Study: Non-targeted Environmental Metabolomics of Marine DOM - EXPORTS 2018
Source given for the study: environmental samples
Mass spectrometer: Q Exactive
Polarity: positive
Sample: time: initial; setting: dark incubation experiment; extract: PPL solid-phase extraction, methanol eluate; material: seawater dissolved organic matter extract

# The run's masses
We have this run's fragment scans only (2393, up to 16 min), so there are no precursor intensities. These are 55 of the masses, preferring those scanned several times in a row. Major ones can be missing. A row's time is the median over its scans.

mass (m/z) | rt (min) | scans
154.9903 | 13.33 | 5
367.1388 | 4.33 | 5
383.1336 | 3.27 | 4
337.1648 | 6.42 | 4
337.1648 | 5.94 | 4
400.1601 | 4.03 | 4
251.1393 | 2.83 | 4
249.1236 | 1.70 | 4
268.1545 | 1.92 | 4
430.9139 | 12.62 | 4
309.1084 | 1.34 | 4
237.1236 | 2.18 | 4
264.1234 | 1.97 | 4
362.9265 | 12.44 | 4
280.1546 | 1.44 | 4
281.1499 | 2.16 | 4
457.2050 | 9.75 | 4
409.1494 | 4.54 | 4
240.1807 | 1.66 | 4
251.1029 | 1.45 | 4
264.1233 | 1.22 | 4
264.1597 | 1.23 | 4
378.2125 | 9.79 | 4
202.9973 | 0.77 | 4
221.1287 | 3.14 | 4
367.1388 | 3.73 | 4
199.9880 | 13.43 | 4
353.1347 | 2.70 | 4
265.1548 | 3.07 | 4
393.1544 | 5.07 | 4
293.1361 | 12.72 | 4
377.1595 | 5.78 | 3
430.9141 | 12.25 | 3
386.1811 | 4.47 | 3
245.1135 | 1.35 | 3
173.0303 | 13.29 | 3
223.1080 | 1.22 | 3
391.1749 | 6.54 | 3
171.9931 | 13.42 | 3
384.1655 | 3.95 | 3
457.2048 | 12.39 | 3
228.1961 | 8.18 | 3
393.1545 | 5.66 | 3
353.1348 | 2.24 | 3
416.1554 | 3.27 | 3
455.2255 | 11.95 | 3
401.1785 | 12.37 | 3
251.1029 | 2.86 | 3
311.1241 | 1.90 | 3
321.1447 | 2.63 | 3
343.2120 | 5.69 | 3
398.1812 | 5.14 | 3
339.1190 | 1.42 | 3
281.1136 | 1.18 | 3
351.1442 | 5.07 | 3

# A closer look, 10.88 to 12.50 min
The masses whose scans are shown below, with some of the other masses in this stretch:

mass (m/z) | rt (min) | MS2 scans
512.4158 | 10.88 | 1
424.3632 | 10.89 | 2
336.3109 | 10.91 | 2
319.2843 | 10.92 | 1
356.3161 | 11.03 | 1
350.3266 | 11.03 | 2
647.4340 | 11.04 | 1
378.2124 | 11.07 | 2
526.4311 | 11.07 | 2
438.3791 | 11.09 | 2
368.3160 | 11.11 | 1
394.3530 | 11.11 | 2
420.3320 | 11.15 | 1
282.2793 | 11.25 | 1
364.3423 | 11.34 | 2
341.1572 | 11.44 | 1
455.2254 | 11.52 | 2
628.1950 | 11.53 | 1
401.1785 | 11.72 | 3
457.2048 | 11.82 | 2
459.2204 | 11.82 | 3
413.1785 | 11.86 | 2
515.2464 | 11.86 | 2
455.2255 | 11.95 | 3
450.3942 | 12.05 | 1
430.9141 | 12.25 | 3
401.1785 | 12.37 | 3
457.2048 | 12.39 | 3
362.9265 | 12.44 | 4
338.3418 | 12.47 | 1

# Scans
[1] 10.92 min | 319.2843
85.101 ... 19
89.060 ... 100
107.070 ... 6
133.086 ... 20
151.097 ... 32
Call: [M+H]+ of C18H38O4. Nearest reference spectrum Triethylene Glycol Monododecyl Ether, CCCCCCCCCCCCOCCOCCOCCO; the fit is partial, so an isomer is as likely. Chain, branch and double-bond positions are not determined.
Annotated peaks: 151.097: C6H15O4+; 107.070: C4H11O3+; 85.101: C6H13+

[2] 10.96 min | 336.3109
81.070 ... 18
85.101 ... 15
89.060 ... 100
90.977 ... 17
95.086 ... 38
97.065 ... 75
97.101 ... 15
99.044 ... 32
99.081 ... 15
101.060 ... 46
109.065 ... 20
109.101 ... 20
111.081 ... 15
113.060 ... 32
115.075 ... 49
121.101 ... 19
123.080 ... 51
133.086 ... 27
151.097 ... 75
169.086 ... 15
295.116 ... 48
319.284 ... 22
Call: Appears at about the same time as scan 1, and the two masses fit one molecule, C18H38O4, as [M+H]+ there and [M+NH4]+ here. [M+NH4]+ of C18H38O4; probably Triethylene Glycol Monododecyl Ether, CCCCCCCCCCCCOCCOCCOCCO or a near isomer. (p = 0.79).
Annotated peaks: 319.284: C18H39O4+ (loss of NH3); 151.097: C6H15O4+; 121.101: C9H13+; 115.075: C6H11O2+; 113.060: C6H9O2+; 111.081: C7H11O+; 109.101: C8H13+; 109.065: C7H9O+; 101.060: C5H9O2+; 99.081: C6H11O+; 99.044: C5H7O2+; 97.101: C7H13+; 97.065: C6H9O+; 95.086: C7H11+; 85.101: C6H13+; 81.070: C6H9+
Structure candidates for C18H38O4 [M+NH4]+, most likely first: Triethylene Glycol Monododecyl Ether, CCCCCCCCCCCCOCCOCCOCCO, p=35%; not listed, p=65%

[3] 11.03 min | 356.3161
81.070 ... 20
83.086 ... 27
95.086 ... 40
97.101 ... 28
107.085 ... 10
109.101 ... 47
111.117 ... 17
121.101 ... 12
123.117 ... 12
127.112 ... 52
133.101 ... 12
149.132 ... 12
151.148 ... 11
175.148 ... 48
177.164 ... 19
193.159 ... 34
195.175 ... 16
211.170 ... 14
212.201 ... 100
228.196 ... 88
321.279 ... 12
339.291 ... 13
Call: Ion formula C21H42NO3+; adduct and structure open. (p = 0.94).
Annotated peaks: 339.291: C21H39O3+ (loss of NH3); 321.279: C21H37O2+ (loss of H2O + NH3); 228.196: C13H26NO2+; 212.201: C13H26NO+; 211.170: C13H23O2+; 195.175: C13H23O+; 193.159: C13H21O+; 177.164: C13H21+; 175.148: C13H19+; 151.148: C11H19+; 149.132: C11H17+; 133.101: C10H13+; 127.112: C8H15O+; 123.117: C9H15+; 121.101: C9H13+; 111.117: C8H15+; 109.101: C8H13+; 107.085: C8H11+; 97.101: C7H13+; 95.086: C7H11+; 83.086: C6H11+; 81.070: C6H9+

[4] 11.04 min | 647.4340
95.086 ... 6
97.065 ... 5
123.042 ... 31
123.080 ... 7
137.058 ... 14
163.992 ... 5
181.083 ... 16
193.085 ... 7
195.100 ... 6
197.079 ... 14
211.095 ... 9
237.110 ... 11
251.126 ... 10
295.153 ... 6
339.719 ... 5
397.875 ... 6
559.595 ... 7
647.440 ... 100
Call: Small ions: 97.065 C6H9O+, 95.086 C7H11+.

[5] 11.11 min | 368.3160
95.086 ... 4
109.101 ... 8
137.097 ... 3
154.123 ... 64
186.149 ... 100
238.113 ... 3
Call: Likely formula C22H41NO3 ([M+H]+, ion C22H42NO3+). (p = 0.98).
Annotated peaks: 186.149: C10H20NO2+; 154.123: C9H16NO+; 109.101: C8H13+

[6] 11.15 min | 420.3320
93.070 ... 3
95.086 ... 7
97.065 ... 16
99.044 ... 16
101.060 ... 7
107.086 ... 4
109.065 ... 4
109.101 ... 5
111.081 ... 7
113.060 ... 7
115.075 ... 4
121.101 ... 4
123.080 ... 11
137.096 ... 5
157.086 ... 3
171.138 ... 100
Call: Tentative formulas, best first: C22H46NO6+ 0.83. The first would be C22H42O6 as [M+NH4]+. If C22H46NO6+: peaks explained: 171.138 C10H19O2+, 137.096 C9H13O+, 115.075 C6H11O2+, 113.060 C6H9O2+, 111.081 C7H11O+, 109.101 C8H13+, 107.086 C8H11+, 101.060 C5H9O2+, 99.044 C5H7O2+, 97.065 C6H9O+, 95.086 C7H11+.

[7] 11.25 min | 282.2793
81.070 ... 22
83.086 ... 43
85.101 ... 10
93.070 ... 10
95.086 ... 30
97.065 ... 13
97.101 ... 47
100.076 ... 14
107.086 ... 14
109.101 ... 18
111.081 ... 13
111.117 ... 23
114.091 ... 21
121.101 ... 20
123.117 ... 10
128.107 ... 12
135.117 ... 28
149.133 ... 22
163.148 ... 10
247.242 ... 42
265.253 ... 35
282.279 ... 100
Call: Ion formula C18H36NO+; adduct and structure open. (p = 1.00). Likely class: Fatty Acyls.
Annotated peaks: 282.279: C18H36NO+ precursor; 265.253: C18H33O+ (loss of NH3); 247.242: C18H31+ (loss of H2O + NH3); 149.133: C11H17+; 135.117: C10H15+; 128.107: C7H14NO+; 123.117: C9H15+; 121.101: C9H13+; 114.091: C6H12NO+; 111.117: C8H15+; 111.081: C7H11O+; 109.101: C8H13+; 107.086: C8H11+; 100.076: C5H10NO+; 97.101: C7H13+; 97.065: C6H9O+; 95.086: C7H11+; 93.070: C7H9+; 85.101: C6H13+; 83.086: C6H11+; 81.070: C6H9+

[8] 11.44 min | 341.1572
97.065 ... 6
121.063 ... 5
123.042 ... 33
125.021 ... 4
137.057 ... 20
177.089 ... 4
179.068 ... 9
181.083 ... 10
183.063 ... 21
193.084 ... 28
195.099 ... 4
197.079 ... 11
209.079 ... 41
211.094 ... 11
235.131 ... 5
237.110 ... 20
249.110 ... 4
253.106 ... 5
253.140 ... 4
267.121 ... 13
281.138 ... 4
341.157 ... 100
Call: Ion formula C15H26NaO7+; adduct and structure open. This ion alone may not settle the call. (p = 0.94).
Annotated peaks: 341.157: C15H26NaO7+ precursor; 267.121: C12H20NaO5+ (loss of C3H6O2); 253.140: C12H22NaO4+ (loss of C3H4O3); 253.106: C11H18NaO5+ (loss of C4H8O2); 249.110: C12H18NaO4+ (loss of C3H8O3); 237.110: C11H18NaO4+; 235.131: C12H20NaO3+; 211.094: C9H16NaO4+; 209.079: C9H14NaO4+; 197.079: C8H14NaO4+; 195.099: C9H16NaO3+; 193.084: C9H14NaO3+; 183.063: C7H12NaO4+; 181.083: C8H14NaO3+; 179.068: C8H12NaO3+; 177.089: C9H14NaO2+; 137.057: C6H10NaO2+; 125.021: C4H6NaO3+; 123.042: C5H8NaO2+; 121.063: C6H10NaO+; 97.065: C6H9O+

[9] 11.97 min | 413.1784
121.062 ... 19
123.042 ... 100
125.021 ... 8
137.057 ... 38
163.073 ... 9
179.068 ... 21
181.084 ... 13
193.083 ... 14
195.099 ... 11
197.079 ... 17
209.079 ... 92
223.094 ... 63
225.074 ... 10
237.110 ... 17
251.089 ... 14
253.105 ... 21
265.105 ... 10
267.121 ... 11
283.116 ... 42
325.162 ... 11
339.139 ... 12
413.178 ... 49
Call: Likely formula C18H30O9 ([M+Na]+, ion C18H30NaO9+). (p = 0.83).
Annotated peaks: 413.178: C18H30NaO9+ precursor; 325.162: C15H26NaO6+ (loss of C3H4O3); 283.116: C12H20NaO6+; 267.121: C12H20NaO5+; 265.105: C12H18NaO5+; 253.105: C11H18NaO5+; 251.089: C11H16NaO5+; 237.110: C11H18NaO4+; 225.074: C9H14NaO5+; 223.094: C10H16NaO4+; 209.079: C9H14NaO4+; 197.079: C8H14NaO4+; 195.099: C9H16NaO3+; 193.083: C9H14NaO3+; 181.084: C8H14NaO3+; 179.068: C8H12NaO3+; 163.073: C8H12NaO2+; 137.057: C6H10NaO2+; 125.021: C4H6NaO3+; 123.042: C5H8NaO2+; 121.062: C6H10NaO+

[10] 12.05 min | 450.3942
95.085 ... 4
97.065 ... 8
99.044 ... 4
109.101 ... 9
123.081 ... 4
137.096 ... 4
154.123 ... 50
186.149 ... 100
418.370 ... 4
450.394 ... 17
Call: Ion formula C28H52NO3+; adduct and structure open. (p = 1.00).
Annotated peaks: 450.394: C28H52NO3+ precursor; 186.149: C10H20NO2+; 154.123: C9H16NO+; 109.101: C8H13+; 99.044: C5H7O2+; 97.065: C6H9O+; 95.085: C7H11+

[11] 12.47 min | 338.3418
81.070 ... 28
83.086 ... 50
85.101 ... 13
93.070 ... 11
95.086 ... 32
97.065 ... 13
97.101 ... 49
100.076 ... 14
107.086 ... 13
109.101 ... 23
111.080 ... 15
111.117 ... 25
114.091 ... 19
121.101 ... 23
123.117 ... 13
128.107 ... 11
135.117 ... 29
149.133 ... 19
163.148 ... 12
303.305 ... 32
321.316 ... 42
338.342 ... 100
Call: Likely formula C22H43NO ([M+H]+, ion C22H44NO+). (p = 0.97).
Annotated peaks: 338.342: C22H44NO+ precursor; 321.316: C22H41O+ (loss of NH3); 303.305: C22H39+ (loss of H2O + NH3); 163.148: C12H19+; 149.133: C11H17+; 135.117: C10H15+; 128.107: C7H14NO+; 123.117: C9H15+; 121.101: C9H13+; 114.091: C6H12NO+; 111.117: C8H15+; 111.080: C7H11O+; 109.101: C8H13+; 107.086: C8H11+; 100.076: C5H10NO+; 97.101: C7H13+; 97.065: C6H9O+; 95.086: C7H11+; 93.070: C7H9+; 85.101: C6H13+; 83.086: C6H11+; 81.070: C6H9+

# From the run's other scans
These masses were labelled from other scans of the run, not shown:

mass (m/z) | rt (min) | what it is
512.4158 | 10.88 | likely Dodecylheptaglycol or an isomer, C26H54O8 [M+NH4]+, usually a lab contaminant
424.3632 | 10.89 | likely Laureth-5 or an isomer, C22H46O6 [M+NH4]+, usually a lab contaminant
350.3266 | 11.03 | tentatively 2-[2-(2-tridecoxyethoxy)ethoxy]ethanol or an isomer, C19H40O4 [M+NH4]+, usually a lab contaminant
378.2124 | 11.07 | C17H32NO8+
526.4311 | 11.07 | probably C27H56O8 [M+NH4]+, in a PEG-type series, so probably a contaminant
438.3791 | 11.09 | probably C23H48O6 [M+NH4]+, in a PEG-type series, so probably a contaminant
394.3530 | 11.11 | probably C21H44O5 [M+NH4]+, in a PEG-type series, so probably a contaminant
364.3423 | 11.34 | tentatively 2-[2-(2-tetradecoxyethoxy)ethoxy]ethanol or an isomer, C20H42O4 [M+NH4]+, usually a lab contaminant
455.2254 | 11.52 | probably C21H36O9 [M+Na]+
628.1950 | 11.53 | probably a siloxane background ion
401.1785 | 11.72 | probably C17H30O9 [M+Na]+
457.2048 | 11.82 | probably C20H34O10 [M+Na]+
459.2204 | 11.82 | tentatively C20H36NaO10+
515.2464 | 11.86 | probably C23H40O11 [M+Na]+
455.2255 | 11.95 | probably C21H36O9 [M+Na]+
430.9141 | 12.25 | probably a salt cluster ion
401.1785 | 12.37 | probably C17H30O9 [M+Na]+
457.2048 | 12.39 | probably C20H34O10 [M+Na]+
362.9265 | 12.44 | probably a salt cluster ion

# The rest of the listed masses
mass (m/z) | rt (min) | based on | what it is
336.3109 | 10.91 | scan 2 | likely Triethylene Glycol Monododecyl Ether or an isomer, C18H38O4 [M+NH4]+, usually a lab contaminant
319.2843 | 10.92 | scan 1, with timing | probably [M+H]+ of the molecule that gives 336.3109 (likely Triethylene Glycol Monododecyl Ether or an isomer), usually a lab contaminant
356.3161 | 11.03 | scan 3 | C21H42NO3+
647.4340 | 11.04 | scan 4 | unlabelled
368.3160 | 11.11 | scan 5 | probably C22H41NO3 [M+H]+
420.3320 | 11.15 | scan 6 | unlabelled
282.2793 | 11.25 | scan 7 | C18H36NO+
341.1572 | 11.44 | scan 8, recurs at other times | probably C15H26NaO7+ (perhaps background, or a peak's tail)
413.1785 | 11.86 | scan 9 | probably C18H30O9 [M+Na]+
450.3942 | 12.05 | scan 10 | C28H52NO3+
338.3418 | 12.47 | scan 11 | probably C22H43NO [M+H]+

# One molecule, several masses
- At 10.91 min, 2 masses probably come from one molecule, likely Triethylene Glycol Monododecyl Ether or an isomer (C18H38O4), usually a lab contaminant: 336.3109 [M+NH4]+ and 319.2843 [M+H]+.